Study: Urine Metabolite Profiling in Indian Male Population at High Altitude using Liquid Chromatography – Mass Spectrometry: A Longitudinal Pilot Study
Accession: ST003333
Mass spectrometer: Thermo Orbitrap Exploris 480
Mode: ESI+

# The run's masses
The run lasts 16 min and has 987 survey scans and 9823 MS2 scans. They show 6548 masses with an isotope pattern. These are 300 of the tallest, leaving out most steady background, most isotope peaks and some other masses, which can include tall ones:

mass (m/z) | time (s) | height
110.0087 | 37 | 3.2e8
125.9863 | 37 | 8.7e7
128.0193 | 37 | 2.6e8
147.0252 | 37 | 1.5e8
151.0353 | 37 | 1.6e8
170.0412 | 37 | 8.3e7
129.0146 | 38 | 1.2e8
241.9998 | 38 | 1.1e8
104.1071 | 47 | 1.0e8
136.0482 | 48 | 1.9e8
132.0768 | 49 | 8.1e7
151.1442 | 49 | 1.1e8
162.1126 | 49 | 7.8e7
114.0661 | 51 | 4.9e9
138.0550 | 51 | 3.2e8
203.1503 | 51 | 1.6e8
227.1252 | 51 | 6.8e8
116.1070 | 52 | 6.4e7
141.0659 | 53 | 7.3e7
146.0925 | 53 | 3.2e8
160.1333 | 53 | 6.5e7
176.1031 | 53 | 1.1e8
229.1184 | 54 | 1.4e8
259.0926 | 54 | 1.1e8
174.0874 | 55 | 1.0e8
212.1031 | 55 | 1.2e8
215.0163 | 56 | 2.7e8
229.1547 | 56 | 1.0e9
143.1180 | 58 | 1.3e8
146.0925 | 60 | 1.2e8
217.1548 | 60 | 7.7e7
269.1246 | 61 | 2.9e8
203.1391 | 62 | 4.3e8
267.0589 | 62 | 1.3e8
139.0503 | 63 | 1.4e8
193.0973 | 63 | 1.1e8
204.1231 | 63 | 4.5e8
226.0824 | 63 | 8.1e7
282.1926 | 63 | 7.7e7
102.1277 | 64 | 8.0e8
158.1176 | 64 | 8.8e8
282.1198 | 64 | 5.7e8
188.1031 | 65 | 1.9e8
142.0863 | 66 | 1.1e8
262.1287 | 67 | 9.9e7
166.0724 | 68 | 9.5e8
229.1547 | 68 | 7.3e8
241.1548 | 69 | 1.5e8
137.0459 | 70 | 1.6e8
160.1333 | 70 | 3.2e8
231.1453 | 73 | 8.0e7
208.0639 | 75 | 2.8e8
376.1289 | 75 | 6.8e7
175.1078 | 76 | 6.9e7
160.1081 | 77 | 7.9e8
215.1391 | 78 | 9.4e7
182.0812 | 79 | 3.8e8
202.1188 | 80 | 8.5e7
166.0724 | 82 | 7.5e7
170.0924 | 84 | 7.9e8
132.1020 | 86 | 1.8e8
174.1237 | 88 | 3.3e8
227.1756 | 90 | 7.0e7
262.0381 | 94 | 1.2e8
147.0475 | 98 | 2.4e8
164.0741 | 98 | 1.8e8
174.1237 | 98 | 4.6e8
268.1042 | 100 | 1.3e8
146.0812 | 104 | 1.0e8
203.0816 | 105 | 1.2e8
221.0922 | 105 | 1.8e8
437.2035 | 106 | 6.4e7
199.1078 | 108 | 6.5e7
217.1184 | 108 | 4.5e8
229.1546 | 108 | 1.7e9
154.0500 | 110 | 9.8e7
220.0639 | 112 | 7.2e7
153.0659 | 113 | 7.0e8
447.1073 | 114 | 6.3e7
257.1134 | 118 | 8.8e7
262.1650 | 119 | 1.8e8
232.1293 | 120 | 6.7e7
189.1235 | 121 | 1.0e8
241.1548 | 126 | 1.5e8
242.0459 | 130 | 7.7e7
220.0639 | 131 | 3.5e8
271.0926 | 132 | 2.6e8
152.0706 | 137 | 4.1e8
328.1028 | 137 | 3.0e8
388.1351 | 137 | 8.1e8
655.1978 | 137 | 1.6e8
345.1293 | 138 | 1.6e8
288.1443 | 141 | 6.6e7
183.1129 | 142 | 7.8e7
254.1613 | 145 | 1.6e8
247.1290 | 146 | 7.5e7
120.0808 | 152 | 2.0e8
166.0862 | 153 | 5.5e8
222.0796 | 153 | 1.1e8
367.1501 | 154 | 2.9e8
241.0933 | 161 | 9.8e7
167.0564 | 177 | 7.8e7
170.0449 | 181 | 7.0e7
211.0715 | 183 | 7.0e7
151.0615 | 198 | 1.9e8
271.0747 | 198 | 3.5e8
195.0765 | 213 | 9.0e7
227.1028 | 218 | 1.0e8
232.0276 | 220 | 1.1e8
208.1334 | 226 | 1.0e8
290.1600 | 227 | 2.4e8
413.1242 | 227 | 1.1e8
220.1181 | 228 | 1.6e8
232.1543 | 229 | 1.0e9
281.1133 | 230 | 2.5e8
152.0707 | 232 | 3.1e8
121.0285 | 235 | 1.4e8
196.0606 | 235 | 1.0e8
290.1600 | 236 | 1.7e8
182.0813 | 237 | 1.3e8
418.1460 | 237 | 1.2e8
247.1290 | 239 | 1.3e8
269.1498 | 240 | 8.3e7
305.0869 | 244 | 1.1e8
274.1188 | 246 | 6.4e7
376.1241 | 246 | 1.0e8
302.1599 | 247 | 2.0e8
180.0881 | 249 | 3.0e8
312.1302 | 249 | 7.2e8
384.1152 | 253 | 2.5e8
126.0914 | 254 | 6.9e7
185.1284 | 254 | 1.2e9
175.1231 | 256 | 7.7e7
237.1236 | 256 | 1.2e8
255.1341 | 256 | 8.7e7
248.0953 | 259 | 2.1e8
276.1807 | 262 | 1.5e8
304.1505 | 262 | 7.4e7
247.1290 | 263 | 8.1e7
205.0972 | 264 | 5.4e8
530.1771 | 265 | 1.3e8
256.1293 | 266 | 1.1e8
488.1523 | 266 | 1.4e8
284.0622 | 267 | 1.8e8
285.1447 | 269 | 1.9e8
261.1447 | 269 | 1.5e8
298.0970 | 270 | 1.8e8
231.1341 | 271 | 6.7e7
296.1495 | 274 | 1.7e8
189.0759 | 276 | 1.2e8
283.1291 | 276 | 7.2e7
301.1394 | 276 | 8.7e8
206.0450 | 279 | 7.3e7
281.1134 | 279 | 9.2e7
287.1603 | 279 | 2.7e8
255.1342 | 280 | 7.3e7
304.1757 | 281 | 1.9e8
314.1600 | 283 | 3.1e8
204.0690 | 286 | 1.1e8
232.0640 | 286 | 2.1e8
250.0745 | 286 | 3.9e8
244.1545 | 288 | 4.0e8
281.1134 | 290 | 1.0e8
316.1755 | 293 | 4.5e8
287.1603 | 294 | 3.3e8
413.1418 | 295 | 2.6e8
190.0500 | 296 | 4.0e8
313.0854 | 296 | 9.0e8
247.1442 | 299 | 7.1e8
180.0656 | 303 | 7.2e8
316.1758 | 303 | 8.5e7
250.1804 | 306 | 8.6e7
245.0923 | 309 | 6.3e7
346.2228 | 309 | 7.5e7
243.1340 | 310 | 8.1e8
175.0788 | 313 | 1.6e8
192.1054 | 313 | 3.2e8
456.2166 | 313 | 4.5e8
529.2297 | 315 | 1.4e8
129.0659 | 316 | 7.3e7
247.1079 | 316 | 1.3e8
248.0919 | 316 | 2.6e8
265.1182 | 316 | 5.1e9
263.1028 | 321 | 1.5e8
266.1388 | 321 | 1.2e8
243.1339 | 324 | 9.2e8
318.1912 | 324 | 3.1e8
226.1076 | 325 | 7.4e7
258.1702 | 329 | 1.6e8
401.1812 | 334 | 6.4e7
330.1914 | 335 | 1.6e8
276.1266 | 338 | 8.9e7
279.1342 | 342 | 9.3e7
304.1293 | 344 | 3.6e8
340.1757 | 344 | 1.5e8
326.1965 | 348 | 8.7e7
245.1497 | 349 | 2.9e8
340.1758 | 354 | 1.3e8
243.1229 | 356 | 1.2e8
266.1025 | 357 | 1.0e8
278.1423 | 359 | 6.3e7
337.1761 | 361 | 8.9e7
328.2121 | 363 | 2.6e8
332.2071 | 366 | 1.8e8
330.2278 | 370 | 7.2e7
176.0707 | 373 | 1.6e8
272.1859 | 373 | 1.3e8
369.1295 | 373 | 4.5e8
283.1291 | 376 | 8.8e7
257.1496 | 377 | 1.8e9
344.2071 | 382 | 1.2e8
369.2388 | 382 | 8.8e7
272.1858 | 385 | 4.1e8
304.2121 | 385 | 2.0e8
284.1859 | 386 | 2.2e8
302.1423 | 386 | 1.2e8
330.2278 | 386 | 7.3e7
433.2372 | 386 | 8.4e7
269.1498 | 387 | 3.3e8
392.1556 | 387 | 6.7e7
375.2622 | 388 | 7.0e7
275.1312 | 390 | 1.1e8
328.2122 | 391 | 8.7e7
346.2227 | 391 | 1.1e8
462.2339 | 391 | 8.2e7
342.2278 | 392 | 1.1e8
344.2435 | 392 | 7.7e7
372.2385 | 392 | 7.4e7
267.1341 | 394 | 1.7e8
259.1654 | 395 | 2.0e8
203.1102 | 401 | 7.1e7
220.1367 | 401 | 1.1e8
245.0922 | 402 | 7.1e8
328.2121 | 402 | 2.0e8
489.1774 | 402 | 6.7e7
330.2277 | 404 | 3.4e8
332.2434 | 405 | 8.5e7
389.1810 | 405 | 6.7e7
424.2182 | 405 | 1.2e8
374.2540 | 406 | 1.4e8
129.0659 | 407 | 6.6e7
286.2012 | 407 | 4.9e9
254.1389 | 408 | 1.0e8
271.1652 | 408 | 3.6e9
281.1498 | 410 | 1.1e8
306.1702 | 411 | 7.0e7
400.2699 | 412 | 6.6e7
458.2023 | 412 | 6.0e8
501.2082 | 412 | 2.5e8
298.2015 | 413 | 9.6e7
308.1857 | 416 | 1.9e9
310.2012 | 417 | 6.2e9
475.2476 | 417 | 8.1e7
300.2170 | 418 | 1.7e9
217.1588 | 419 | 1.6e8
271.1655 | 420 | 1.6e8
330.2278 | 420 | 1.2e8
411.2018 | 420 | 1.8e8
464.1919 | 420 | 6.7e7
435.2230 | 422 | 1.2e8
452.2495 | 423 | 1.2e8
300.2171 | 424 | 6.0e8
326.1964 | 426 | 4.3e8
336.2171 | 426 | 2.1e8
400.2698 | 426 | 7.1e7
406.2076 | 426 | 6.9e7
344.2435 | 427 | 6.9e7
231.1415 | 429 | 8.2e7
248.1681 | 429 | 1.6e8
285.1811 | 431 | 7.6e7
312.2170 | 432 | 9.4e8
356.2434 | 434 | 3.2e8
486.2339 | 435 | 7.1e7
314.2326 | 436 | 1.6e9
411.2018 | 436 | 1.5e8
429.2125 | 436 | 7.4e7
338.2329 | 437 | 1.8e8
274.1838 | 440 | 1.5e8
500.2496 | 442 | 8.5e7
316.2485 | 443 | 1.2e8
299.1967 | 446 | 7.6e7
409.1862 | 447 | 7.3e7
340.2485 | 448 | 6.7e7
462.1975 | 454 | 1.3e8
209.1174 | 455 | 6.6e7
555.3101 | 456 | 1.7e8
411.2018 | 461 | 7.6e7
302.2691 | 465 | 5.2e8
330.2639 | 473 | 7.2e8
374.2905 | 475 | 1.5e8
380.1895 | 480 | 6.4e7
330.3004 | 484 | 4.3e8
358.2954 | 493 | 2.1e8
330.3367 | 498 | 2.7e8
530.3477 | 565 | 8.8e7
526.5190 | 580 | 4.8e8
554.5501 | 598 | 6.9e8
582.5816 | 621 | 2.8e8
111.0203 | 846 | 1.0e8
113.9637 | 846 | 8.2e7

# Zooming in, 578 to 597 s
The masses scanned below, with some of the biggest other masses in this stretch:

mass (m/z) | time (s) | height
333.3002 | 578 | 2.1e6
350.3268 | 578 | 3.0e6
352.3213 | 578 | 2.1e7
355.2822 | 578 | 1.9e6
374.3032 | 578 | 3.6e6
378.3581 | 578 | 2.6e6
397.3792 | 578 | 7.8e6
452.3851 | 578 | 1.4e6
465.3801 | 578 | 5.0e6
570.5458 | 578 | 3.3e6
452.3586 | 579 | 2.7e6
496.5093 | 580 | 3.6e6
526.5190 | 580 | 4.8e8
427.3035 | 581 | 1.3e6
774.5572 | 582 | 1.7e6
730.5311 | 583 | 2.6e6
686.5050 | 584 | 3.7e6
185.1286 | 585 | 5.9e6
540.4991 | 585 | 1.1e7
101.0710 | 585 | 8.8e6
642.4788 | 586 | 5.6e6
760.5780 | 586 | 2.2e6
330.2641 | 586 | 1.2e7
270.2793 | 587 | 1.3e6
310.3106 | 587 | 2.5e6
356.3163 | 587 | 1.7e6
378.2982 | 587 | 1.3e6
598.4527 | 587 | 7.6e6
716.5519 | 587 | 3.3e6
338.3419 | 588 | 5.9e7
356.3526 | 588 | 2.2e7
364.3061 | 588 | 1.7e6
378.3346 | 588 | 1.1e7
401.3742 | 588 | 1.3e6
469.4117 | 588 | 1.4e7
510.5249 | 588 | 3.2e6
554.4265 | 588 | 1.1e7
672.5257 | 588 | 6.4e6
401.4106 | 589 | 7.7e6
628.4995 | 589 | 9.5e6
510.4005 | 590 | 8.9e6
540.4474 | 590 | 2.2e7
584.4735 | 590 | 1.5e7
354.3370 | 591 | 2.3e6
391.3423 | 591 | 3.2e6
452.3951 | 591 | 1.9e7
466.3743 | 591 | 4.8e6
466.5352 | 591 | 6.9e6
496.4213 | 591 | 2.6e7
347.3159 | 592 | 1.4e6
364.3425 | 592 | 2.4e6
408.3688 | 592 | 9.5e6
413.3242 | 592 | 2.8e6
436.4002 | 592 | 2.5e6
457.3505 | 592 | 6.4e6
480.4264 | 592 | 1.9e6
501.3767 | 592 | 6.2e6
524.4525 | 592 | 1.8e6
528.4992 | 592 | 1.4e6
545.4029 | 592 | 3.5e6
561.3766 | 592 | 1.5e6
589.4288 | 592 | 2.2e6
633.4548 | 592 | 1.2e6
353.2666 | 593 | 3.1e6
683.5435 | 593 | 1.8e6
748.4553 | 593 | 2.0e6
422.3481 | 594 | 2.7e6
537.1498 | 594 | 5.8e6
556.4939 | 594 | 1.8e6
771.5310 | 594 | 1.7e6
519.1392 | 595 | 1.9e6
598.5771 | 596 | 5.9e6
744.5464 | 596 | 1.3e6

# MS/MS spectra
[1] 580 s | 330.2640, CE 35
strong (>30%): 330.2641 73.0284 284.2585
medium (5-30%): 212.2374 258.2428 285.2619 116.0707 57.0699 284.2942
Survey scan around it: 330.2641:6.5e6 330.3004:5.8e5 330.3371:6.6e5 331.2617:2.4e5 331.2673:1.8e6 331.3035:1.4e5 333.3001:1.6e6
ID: Ion formula C18H36NO4+; adduct and structure open. Likely class: Carboxylic acids and derivatives.
Fragment ions: m/z 330.2641 precursor | m/z 284.2585 C17H34NO2+ loss of CH2O2 | m/z 258.2428 C15H32NO2+ loss of C3H4O2 | m/z 212.2374 C14H30N+ | m/z 116.0707 C5H10NO2+ | m/z 73.0284 C3H5O2+ | m/z 57.0699 C4H9+

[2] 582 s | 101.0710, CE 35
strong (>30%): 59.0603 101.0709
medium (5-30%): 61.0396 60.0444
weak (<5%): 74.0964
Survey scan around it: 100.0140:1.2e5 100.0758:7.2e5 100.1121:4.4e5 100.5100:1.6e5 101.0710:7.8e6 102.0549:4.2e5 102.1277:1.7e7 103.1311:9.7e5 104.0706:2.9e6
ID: Ion C4H9N2O+, likely [M+H]+ of C4H8N2O; structure open. Likely class: Carboxylic acids and derivatives.
Candidates for C4H8N2O [M+H]+, with the chance of each: N-(1-aminoethylidene)acetamide, CC(=O)N=C(C)N (0.20) | N-(methyliminomethyl)acetamide, CN=CNC(C)=O (0.05) | other (0.75)
Fragment ions: m/z 101.0709 precursor | m/z 60.0444 C2H6NO+ loss of C2H3N | m/z 59.0603 C2H7N2+ loss of C2H2O

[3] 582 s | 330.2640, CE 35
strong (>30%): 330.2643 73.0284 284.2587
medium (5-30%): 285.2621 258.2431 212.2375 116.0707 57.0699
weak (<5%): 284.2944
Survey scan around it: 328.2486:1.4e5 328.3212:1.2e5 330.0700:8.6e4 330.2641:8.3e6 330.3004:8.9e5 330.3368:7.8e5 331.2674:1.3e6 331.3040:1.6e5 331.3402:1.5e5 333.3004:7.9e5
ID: Ion formula C18H36NO4+; adduct and structure open. Likely class: Carboxylic acids and derivatives.
Fragment ions: m/z 330.2643 precursor | m/z 284.2587 C17H34NO2+ loss of CH2O2 | m/z 258.2431 C15H32NO2+ loss of C3H4O2 | m/z 212.2375 C14H30N+ | m/z 116.0707 C5H10NO2+ | m/z 73.0284 C3H5O2+ | m/z 57.0699 C4H9+

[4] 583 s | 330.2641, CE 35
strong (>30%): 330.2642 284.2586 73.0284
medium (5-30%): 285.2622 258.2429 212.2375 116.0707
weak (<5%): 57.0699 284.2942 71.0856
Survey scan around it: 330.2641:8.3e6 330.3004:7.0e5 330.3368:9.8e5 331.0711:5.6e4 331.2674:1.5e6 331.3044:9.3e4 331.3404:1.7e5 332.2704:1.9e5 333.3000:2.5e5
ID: Ion formula C18H36NO4+; adduct and structure open. Likely class: Carboxylic acids and derivatives.
Fragment ions: m/z 330.2642 precursor | m/z 284.2586 C17H34NO2+ loss of CH2O2 | m/z 258.2429 C15H32NO2+ loss of C3H4O2 | m/z 212.2375 C14H30N+ | m/z 116.0707 C5H10NO2+ | m/z 73.0284 C3H5O2+ | m/z 71.0856 C5H11+ | m/z 57.0699 C4H9+

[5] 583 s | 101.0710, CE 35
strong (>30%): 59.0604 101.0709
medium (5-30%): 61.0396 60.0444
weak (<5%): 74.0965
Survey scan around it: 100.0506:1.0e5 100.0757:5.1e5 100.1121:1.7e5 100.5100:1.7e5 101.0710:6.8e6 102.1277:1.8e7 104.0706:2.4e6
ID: Ion C4H9N2O+, likely [M+H]+ of C4H8N2O; structure open. Likely class: Carboxylic acids and derivatives.
Candidates for C4H8N2O [M+H]+, with the chance of each: N-(1-aminoethylidene)acetamide, CC(=O)N=C(C)N (0.20) | N-(methyliminomethyl)acetamide, CN=CNC(C)=O (0.05) | other (0.75)
Fragment ions: m/z 101.0709 precursor | m/z 60.0444 C2H6NO+ loss of C2H3N | m/z 59.0604 C2H7N2+ loss of C2H2O

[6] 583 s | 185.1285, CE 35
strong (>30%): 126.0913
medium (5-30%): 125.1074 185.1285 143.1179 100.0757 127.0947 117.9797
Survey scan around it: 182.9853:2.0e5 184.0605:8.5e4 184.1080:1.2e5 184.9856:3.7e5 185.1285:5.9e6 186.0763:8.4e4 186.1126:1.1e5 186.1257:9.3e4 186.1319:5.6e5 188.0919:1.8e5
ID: Ion C9H17N2O2+, likely [M+H]+ of C9H16N2O2; structure open.
Candidates for C9H16N2O2 [M+H]+, with the chance of each: N-[3-(2-oxopyrrolidin-1-yl)propyl]acetamide, CC(=O)NCCCN1CCCC1=O (0.26) | other (0.74)
Fragment ions: m/z 185.1285 precursor | m/z 143.1179 C7H15N2O+ loss of C2H2O | m/z 126.0913 C7H12NO+ loss of C2H5NO | m/z 125.1074 C7H13N2+ loss of C2H4O2 | m/z 100.0757 C5H10NO+ loss of C4H7NO

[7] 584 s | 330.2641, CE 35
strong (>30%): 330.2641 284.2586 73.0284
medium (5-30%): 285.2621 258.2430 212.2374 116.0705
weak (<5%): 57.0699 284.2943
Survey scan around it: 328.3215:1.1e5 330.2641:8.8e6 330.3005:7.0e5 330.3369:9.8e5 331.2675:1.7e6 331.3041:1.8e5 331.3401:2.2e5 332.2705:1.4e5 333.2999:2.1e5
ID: Ion formula C18H36NO4+; adduct and structure open. Likely class: Carboxylic acids and derivatives.
Fragment ions: m/z 330.2641 precursor | m/z 284.2586 C17H34NO2+ loss of CH2O2 | m/z 258.2430 C15H32NO2+ loss of C3H4O2 | m/z 212.2374 C14H30N+ | m/z 116.0705 C5H10NO2+ | m/z 73.0284 C3H5O2+ | m/z 57.0699 C4H9+

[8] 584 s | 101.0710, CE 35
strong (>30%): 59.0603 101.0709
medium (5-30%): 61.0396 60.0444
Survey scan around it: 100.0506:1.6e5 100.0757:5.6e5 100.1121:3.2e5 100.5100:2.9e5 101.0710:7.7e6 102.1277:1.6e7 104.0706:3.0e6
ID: Ion C4H9N2O+, likely [M+H]+ of C4H8N2O; structure open. Likely class: Carboxylic acids and derivatives.
Candidates for C4H8N2O [M+H]+, with the chance of each: N-(1-aminoethylidene)acetamide, CC(=O)N=C(C)N (0.20) | N-(methyliminomethyl)acetamide, CN=CNC(C)=O (0.05) | other (0.75)
Fragment ions: m/z 101.0709 precursor | m/z 60.0444 C2H6NO+ loss of C2H3N | m/z 59.0603 C2H7N2+ loss of C2H2O

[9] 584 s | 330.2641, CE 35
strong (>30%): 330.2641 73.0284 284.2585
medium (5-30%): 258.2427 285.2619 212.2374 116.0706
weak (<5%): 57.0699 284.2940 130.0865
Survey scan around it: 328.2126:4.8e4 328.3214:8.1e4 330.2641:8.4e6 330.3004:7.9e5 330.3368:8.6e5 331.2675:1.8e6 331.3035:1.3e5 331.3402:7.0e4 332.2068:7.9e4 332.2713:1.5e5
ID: Ion formula C18H36NO4+; adduct and structure open. Likely class: Carboxylic acids and derivatives.
Fragment ions: m/z 330.2641 precursor | m/z 284.2585 C17H34NO2+ loss of CH2O2 | m/z 258.2427 C15H32NO2+ loss of C3H4O2 | m/z 212.2374 C14H30N+ | m/z 130.0865 C6H12NO2+ | m/z 116.0706 C5H10NO2+ | m/z 73.0284 C3H5O2+ | m/z 57.0699 C4H9+

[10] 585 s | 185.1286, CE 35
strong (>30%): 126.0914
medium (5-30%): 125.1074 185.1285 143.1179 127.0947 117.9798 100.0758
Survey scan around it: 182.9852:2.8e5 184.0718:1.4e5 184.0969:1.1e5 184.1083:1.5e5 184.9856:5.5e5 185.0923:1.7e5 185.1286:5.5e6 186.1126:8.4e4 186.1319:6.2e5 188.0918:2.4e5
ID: Ion formula C9H17N2O2+; adduct and structure open.
Fragment ions: m/z 185.1285 precursor | m/z 143.1179 C7H15N2O+ loss of C2H2O | m/z 126.0914 C7H12NO+ loss of C2H5NO | m/z 125.1074 C7H13N2+ loss of C2H4O2 | m/z 100.0758 C5H10NO+ loss of C4H7NO

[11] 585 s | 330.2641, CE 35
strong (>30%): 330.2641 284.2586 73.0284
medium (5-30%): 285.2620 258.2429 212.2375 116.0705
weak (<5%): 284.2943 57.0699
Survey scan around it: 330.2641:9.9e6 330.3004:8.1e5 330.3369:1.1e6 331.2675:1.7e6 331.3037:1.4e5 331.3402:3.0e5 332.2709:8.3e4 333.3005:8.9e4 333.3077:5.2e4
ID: Ion formula C18H36NO4+; adduct and structure open. Likely class: Carboxylic acids and derivatives.
Fragment ions: m/z 330.2641 precursor | m/z 284.2586 C17H34NO2+ loss of CH2O2 | m/z 258.2429 C15H32NO2+ loss of C3H4O2 | m/z 212.2375 C14H30N+ | m/z 116.0705 C5H10NO2+ | m/z 73.0284 C3H5O2+ | m/z 57.0699 C4H9+

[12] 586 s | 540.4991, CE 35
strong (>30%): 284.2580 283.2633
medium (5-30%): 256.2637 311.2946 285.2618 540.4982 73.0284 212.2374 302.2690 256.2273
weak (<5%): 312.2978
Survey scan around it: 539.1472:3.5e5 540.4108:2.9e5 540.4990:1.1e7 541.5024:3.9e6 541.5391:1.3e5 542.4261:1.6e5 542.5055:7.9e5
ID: Ion formula probably C33H66NO4+.
Fragment ions: m/z 540.4982 precursor | m/z 311.2946 C20H39O2+ | m/z 302.2690 C17H36NO3+ | m/z 284.2580 C17H34NO2+ | m/z 283.2633 C18H35O2+ | m/z 256.2637 C16H34NO+ | m/z 256.2273 C15H30NO2+ | m/z 212.2374 C14H30N+ | m/z 73.0284 C3H5O2+

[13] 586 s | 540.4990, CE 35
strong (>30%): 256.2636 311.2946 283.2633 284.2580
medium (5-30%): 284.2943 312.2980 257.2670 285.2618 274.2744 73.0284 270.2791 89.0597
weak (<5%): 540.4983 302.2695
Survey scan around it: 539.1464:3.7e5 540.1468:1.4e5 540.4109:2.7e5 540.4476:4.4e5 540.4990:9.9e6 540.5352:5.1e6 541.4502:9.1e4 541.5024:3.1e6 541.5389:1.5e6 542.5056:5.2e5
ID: Ion formula probably C33H66NO4+.
Fragment ions: m/z 540.4983 precursor | m/z 311.2946 C20H39O2+ | m/z 302.2695 C17H36NO3+ | m/z 284.2943 C18H38NO+ | m/z 284.2580 C17H34NO2+ | m/z 283.2633 C18H35O2+ | m/z 274.2744 C16H36NO2+ | m/z 270.2791 C17H36NO+ | m/z 256.2636 C16H34NO+ | m/z 73.0284 C3H5O2+

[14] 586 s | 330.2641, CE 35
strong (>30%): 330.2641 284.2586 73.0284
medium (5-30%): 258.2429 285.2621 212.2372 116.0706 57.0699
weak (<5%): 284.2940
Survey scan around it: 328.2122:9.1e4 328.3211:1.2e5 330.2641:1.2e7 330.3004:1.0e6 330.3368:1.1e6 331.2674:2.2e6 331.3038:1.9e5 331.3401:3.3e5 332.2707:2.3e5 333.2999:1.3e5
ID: Ion formula C18H36NO4+; adduct and structure open. Likely class: Carboxylic acids and derivatives.
Fragment ions: m/z 330.2641 precursor | m/z 284.2586 C17H34NO2+ loss of CH2O2 | m/z 258.2429 C15H32NO2+ loss of C3H4O2 | m/z 212.2372 C14H30N+ | m/z 116.0706 C5H10NO2+ | m/z 73.0284 C3H5O2+ | m/z 57.0699 C4H9+

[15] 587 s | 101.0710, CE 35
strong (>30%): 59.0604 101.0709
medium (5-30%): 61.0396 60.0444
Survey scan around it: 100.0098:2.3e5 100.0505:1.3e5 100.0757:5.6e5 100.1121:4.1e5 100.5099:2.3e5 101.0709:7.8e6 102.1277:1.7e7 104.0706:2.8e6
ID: Ion C4H9N2O+, likely [M+H]+ of C4H8N2O; structure open. Likely class: Carboxylic acids and derivatives.
Candidates for C4H8N2O [M+H]+, with the chance of each: N-(1-aminoethylidene)acetamide, CC(=O)N=C(C)N (0.20) | N-(methyliminomethyl)acetamide, CN=CNC(C)=O (0.05) | other (0.75)
Fragment ions: m/z 101.0709 precursor | m/z 60.0444 C2H6NO+ loss of C2H3N | m/z 59.0604 C2H7N2+ loss of C2H2O

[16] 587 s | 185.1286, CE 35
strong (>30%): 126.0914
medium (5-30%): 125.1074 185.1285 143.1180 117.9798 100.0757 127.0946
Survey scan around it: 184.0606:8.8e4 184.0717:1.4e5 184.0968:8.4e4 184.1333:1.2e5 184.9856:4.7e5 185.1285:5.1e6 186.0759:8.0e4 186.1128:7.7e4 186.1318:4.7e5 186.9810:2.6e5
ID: Ion formula C9H17N2O2+; adduct and structure open.
Fragment ions: m/z 185.1285 precursor | m/z 143.1180 C7H15N2O+ loss of C2H2O | m/z 126.0914 C7H12NO+ loss of C2H5NO | m/z 125.1074 C7H13N2+ loss of C2H4O2 | m/z 100.0757 C5H10NO+ loss of C4H7NO

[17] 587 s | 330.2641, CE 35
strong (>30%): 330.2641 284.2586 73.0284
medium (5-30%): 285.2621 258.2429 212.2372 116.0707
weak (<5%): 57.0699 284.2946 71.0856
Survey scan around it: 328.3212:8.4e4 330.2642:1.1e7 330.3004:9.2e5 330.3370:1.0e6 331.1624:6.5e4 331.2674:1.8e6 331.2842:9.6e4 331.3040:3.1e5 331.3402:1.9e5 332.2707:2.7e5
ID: Ion formula C18H36NO4+; adduct and structure open. Likely class: Carboxylic acids and derivatives.
Fragment ions: m/z 330.2641 precursor | m/z 284.2586 C17H34NO2+ loss of CH2O2 | m/z 258.2429 C15H32NO2+ loss of C3H4O2 | m/z 212.2372 C14H30N+ | m/z 116.0707 C5H10NO2+ | m/z 73.0284 C3H5O2+ | m/z 71.0856 C5H11+ | m/z 57.0699 C4H9+

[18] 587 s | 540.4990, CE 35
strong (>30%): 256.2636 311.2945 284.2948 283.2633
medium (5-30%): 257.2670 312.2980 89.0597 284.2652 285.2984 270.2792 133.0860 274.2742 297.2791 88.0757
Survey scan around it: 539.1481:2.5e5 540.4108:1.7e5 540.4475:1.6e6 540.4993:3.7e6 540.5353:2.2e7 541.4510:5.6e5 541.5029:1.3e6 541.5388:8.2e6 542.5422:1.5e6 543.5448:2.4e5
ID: Ion formula probably C33H66NO4+. The spectrum may be mixed.
Fragment ions: m/z 311.2945 C20H39O2+ | m/z 297.2791 C19H37O2+ | m/z 284.2948 C18H38NO+ | m/z 283.2633 C18H35O2+ | m/z 274.2742 C16H36NO2+ | m/z 270.2792 C17H36NO+ | m/z 256.2636 C16H34NO+ | m/z 88.0757 C4H10NO+

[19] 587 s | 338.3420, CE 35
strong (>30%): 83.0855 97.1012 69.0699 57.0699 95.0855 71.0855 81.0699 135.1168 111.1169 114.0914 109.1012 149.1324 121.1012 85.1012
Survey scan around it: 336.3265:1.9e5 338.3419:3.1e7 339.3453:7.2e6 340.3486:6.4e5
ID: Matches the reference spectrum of FA 22:1 amide: C22H43NO, ion [M+H]+. Class: fatty acid amide.
Fragment ions: m/z 149.1324 C11H17+ | m/z 135.1168 C10H15+ | m/z 121.1012 C9H13+ | m/z 114.0914 C6H12NO+ | m/z 111.1169 C8H15+ | m/z 109.1012 C8H13+ | m/z 97.1012 C7H13+ | m/z 95.0855 C7H11+ | m/z 85.1012 C6H13+ | m/z 83.0855 C6H11+ | m/z 81.0699 C6H9+ | m/z 71.0855 C5H11+ | m/z 69.0699 C5H9+ | m/z 57.0699 C4H9+

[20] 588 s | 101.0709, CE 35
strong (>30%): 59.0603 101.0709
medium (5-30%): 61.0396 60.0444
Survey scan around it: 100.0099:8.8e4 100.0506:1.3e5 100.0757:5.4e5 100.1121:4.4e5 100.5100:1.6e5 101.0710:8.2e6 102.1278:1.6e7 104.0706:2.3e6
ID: Ion C4H9N2O+, likely [M+H]+ of C4H8N2O; structure open. Likely class: Carboxylic acids and derivatives.
Candidates for C4H8N2O [M+H]+, with the chance of each: N-(1-aminoethylidene)acetamide, CC(=O)N=C(C)N (0.20) | N-(methyliminomethyl)acetamide, CN=CNC(C)=O (0.05) | other (0.75)
Fragment ions: m/z 101.0709 precursor | m/z 60.0444 C2H6NO+ loss of C2H3N | m/z 59.0603 C2H7N2+ loss of C2H2O

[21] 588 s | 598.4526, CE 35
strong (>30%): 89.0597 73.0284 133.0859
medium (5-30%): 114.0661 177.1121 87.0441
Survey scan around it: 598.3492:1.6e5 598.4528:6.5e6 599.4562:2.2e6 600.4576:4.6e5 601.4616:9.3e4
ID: Ion formula probably C30H64NO10+.
Candidates for C30H60O10 [M+NH4]+, with the chance of each: CCCCCCCCCCCCCC(=O)OCCOCCOCCOCCOCCOCCOCCOCCO (0.16) | CCCCCCCCCCCCOCCOCCOCCOCCOCCOCCOCCOCCOC(C)=O (0.03) | other (0.81)
Fragment ions: m/z 177.1121 C8H17O4+ | m/z 133.0859 C6H13O3+ | m/z 89.0597 C4H9O2+ | m/z 87.0441 C4H7O2+ | m/z 73.0284 C3H5O2+

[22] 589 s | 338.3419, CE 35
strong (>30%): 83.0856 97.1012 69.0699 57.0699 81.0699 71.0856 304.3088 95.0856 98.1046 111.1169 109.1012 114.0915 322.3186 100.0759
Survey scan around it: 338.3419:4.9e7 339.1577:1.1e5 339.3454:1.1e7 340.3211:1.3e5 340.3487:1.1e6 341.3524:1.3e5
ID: Likely the lipid FA 22:1 amide (C22H43NO, [M+H]+).
Fragment ions: m/z 114.0915 C6H12NO+ | m/z 111.1169 C8H15+ | m/z 109.1012 C8H13+ | m/z 100.0759 C5H10NO+ | m/z 97.1012 C7H13+ | m/z 95.0856 C7H11+ | m/z 83.0856 C6H11+ | m/z 81.0699 C6H9+ | m/z 71.0856 C5H11+ | m/z 69.0699 C5H9+ | m/z 57.0699 C4H9+

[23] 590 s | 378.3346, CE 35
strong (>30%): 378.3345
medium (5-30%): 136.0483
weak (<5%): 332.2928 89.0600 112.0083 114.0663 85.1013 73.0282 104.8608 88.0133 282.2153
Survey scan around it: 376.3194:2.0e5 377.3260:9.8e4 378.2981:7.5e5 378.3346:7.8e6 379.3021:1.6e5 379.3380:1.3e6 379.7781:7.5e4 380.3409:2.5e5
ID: Ion formula C22H45NNaO2+; adduct and structure open. Another ion of the same compound would help confirm this.

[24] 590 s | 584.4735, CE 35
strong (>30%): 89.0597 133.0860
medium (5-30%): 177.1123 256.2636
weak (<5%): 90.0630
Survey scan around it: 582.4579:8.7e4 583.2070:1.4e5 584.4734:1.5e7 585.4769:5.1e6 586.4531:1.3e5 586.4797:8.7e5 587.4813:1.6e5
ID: [M+NH4]+ of C30H62O9; a weak lead is CCCCCCCCCCCCCCOCCOCCOCCOCCOCCOCCOCCOCCO or something close to it. Likely class: Organooxygen compounds.
Fragment ions: m/z 256.2636 C16H34NO+ | m/z 177.1123 C8H17O4+ | m/z 133.0860 C6H13O3+ | m/z 89.0597 C4H9O2+

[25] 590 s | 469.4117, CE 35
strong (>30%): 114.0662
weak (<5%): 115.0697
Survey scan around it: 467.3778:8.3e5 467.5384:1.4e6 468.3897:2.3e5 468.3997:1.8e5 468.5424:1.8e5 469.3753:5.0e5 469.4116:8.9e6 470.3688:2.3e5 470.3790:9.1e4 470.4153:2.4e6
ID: Low-mass fragments fit 114.0662 C4H8N3O+. Tentative formulas, best first: C26H53N4O3+, score 0.77. The first would be C26H52N4O3 as [M+H]+. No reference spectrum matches.

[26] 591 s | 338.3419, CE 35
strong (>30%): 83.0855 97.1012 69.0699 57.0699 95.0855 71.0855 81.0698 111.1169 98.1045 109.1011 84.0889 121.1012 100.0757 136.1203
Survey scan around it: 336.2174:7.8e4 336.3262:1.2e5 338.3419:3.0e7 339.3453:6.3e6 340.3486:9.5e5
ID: Likely the lipid FA 22:1 amide (C22H43NO, [M+H]+).
Fragment ions: m/z 121.1012 C9H13+ | m/z 111.1169 C8H15+ | m/z 109.1011 C8H13+ | m/z 100.0757 C5H10NO+ | m/z 97.1012 C7H13+ | m/z 95.0855 C7H11+ | m/z 83.0855 C6H11+ | m/z 81.0698 C6H9+ | m/z 71.0855 C5H11+ | m/z 69.0699 C5H9+ | m/z 57.0699 C4H9+

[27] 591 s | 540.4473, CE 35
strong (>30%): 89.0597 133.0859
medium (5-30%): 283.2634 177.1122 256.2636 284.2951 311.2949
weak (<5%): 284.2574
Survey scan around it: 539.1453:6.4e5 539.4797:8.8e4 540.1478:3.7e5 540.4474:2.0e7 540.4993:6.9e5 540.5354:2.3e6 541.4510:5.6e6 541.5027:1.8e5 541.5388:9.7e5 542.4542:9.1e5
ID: [M+NH4]+ of C28H58O8; a weak lead is CCCCCCCCCCCCCCOCCOCCOCCOCCOCCOCCOCCO or something close to it. Likely class: Organooxygen compounds.
Fragment ions: m/z 284.2951 C18H38NO+ | m/z 283.2634 C18H35O2+ | m/z 256.2636 C16H34NO+

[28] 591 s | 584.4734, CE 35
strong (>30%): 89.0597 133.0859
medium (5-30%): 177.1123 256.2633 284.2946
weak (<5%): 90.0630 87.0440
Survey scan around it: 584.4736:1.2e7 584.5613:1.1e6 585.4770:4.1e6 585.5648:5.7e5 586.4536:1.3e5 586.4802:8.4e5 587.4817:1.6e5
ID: [M+NH4]+ of C30H62O9; a weak lead is CCCCCCCCCCCCCCOCCOCCOCCOCCOCCOCCOCCOCCO or something close to it. Likely class: Organooxygen compounds.
Fragment ions: m/z 284.2946 C18H38NO+ | m/z 256.2633 C16H34NO+ | m/z 177.1123 C8H17O4+ | m/z 133.0859 C6H13O3+ | m/z 89.0597 C4H9O2+ | m/z 87.0440 C4H7O2+

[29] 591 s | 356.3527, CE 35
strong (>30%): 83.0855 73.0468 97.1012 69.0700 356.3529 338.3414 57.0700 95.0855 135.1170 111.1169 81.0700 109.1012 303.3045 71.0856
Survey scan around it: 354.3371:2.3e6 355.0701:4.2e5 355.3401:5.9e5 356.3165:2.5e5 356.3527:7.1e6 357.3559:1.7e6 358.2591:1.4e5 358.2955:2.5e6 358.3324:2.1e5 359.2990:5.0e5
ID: Ion C22H46NO2+, likely [M+H]+ of C22H45NO2; structure open. Likely class: Fatty Acyls.
Fragment ions: m/z 356.3529 precursor | m/z 338.3414 C22H44NO+ loss of H2O | m/z 303.3045 C22H39+ loss of 2 H2O + NH3 | m/z 135.1170 C10H15+ | m/z 111.1169 C8H15+ | m/z 109.1012 C8H13+ | m/z 97.1012 C7H13+ | m/z 95.0855 C7H11+ | m/z 83.0855 C6H11+ | m/z 81.0700 C6H9+ | m/z 71.0856 C5H11+ | m/z 69.0700 C5H9+ | m/z 57.0700 C4H9+

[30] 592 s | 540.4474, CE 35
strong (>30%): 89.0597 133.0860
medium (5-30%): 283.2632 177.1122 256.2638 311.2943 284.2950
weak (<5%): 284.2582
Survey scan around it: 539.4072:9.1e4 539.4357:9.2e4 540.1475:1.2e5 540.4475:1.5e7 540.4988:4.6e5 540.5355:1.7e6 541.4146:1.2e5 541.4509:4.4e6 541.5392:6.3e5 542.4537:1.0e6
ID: [M+NH4]+ of C28H58O8; a weak lead is CCCCCCCCCCCCCCOCCOCCOCCOCCOCCOCCOCCO or something close to it. Likely class: Organooxygen compounds.
Fragment ions: m/z 284.2950 C18H38NO+ | m/z 284.2582 C17H34NO2+ | m/z 283.2632 C18H35O2+ | m/z 256.2638 C16H34NO+

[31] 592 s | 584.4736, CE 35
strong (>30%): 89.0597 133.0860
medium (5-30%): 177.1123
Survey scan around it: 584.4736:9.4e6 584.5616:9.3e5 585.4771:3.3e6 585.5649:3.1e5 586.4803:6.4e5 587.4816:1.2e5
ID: [M+NH4]+ of C30H62O9; a weak lead is CCCCCCCCCCCCCCOCCOCCOCCOCCOCCOCCOCCOCCO or something close to it. Likely class: Organooxygen compounds.
Fragment ions: m/z 177.1123 C8H17O4+ | m/z 133.0860 C6H13O3+ | m/z 89.0597 C4H9O2+

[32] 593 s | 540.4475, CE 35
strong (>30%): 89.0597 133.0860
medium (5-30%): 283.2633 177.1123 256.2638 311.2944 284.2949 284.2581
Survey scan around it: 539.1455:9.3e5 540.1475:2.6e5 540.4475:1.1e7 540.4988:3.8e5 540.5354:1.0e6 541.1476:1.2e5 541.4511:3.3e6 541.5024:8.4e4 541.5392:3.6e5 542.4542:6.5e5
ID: Ion C28H62NO8+, likely [M+NH4]+ of C28H58O8; structure open. Likely class: Organooxygen compounds.
Candidates for C28H58O8 [M+NH4]+, with the chance of each: CCCCCCCCCCCCCCOCCOCCOCCOCCOCCOCCOCCO (0.38) | CCCCCCCCCCCCC(C)OCCOCCOCCOCCOCCOCCOCCO (in silico) (0.08) | other (0.54)
Fragment ions: m/z 284.2949 C18H38NO+ | m/z 284.2581 C17H34NO2+ | m/z 283.2633 C18H35O2+ | m/z 256.2638 C16H34NO+

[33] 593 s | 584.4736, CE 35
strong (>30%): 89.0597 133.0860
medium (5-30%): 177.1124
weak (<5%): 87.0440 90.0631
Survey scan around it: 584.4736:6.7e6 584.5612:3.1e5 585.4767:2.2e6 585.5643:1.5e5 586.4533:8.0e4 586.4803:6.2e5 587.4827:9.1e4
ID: [M+NH4]+ of C30H62O9; a weak lead is CCCCCCCCCCCCCCOCCOCCOCCOCCOCCOCCOCCOCCO or something close to it. Likely class: Organooxygen compounds.
Fragment ions: m/z 177.1124 C8H17O4+ | m/z 133.0860 C6H13O3+ | m/z 89.0597 C4H9O2+ | m/z 87.0440 C4H7O2+

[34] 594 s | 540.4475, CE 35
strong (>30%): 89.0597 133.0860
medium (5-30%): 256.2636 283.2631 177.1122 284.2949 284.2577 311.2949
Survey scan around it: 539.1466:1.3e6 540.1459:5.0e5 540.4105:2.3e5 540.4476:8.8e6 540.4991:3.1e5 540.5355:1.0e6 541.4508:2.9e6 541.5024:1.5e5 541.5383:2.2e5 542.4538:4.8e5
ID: [M+NH4]+ of C28H58O8; a weak lead is CCCCCCCCCCCCCCOCCOCCOCCOCCOCCOCCOCCO or something close to it. Likely class: Organooxygen compounds.
Fragment ions: m/z 284.2949 C18H38NO+ | m/z 284.2577 C17H34NO2+ | m/z 283.2631 C18H35O2+ | m/z 256.2636 C16H34NO+

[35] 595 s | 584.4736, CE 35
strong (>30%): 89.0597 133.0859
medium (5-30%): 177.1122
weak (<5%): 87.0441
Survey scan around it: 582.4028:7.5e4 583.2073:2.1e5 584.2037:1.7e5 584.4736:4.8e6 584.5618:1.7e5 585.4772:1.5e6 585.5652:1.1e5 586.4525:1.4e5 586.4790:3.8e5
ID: [M+NH4]+ of C30H62O9; a weak lead is CCCCCCCCCCCCCCOCCOCCOCCOCCOCCOCCOCCOCCO or something close to it. Likely class: Organooxygen compounds.
Fragment ions: m/z 177.1122 C8H17O4+ | m/z 133.0859 C6H13O3+ | m/z 89.0597 C4H9O2+ | m/z 87.0441 C4H7O2+

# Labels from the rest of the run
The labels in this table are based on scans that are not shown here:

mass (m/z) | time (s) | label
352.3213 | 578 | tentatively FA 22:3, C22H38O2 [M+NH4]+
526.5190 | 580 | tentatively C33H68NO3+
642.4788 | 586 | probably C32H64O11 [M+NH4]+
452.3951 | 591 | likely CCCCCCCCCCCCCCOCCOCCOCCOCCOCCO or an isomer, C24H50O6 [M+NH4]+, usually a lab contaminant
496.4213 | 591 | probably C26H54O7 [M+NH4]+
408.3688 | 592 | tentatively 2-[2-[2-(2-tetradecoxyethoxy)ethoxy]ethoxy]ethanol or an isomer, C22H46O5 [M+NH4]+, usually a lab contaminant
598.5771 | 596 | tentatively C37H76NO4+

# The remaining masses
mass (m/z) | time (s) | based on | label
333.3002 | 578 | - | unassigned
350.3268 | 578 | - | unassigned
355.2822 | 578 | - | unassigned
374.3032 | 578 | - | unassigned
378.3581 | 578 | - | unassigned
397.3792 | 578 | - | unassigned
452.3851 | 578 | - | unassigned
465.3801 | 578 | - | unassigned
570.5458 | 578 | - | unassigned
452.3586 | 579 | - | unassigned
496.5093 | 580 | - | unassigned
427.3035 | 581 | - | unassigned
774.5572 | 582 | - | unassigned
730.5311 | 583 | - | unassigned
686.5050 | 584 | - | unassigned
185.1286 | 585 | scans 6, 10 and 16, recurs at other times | probably C9H16N2O2 [M+H]+ (perhaps background, or a peak's tail)
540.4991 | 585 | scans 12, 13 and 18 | tentatively C33H66NO4+
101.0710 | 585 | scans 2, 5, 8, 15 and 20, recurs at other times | probably C4H8N2O [M+H]+ (perhaps background, or a peak's tail)
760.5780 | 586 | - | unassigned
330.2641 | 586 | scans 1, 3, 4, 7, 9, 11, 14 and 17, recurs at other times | C18H36NO4+ (perhaps background, or a peak's tail)
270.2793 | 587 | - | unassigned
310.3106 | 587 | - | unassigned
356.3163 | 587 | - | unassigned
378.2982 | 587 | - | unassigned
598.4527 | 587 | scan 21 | tentatively C30H64NO10+
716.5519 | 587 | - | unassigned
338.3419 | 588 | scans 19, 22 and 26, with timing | putatively FA 22:1 amide, C22H43NO [M+H]+, usually a lab contaminant, though it may just be [M+H-H2O]+ of the molecule that gives 356.3526 (C22H45NO2)
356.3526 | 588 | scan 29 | probably C22H45NO2 [M+H]+
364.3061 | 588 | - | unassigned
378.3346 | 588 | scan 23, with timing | probably [M+Na]+ of the molecule that gives 356.3526 (C22H45NO2)
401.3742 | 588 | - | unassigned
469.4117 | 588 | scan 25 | unassigned
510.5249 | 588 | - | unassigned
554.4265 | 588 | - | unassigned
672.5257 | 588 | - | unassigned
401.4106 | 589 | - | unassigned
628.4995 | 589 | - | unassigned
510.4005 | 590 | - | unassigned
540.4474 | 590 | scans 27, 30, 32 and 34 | tentatively CCCCCCCCCCCCCCOCCOCCOCCOCCOCCOCCOCCO or an isomer, C28H58O8 [M+NH4]+, usually a lab contaminant
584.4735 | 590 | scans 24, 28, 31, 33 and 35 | tentatively CCCCCCCCCCCCCCOCCOCCOCCOCCOCCOCCOCCOCCO or an isomer, C30H62O9 [M+NH4]+, usually a lab contaminant
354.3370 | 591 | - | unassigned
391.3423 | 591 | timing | probably [M+H]+ of the molecule that gives 408.3688 (C22H46O5), usually a lab contaminant
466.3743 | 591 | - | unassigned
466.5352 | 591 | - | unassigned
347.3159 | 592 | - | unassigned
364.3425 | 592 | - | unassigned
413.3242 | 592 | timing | probably [M+Na]+ of the molecule that gives 408.3688 (C22H46O5), usually a lab contaminant
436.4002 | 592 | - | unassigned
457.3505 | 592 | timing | probably [M+Na]+ of the molecule that gives 452.3951 (likely CCCCCCCCCCCCCCOCCOCCOCCOCCOCCO or an isomer), usually a lab contaminant
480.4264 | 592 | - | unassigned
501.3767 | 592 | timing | probably [M+Na]+ of the molecule that gives 496.4213 (C26H54O7)
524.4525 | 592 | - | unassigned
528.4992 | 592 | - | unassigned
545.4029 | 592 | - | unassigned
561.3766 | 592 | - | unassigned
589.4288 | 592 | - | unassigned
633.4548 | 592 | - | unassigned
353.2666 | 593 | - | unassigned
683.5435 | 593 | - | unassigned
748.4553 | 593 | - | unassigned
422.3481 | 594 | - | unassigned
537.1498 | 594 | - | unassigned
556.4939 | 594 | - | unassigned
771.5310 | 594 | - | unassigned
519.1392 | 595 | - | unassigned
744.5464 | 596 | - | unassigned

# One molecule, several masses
- At 588 s, 2 masses probably come from one molecule, C22H45NO2: 356.3526 [M+H]+ and 378.3346 [M+Na]+.
- At 591 s, 2 masses probably come from one molecule, likely CCCCCCCCCCCCCCOCCOCCOCCOCCOCCO or an isomer (C24H50O6), usually a lab contaminant: 452.3951 [M+NH4]+ and 457.3505 [M+Na]+.
- At 591 s, 2 masses probably come from one molecule, C26H54O7: 496.4213 [M+NH4]+ and 501.3767 [M+Na]+.
- At 592 s, 3 masses probably come from one molecule, tentatively 2-[2-[2-(2-tetradecoxyethoxy)ethoxy]ethoxy]ethanol or an isomer (C22H46O5), usually a lab contaminant: 408.3688 [M+NH4]+, 391.3423 [M+H]+ and 413.3242 [M+Na]+.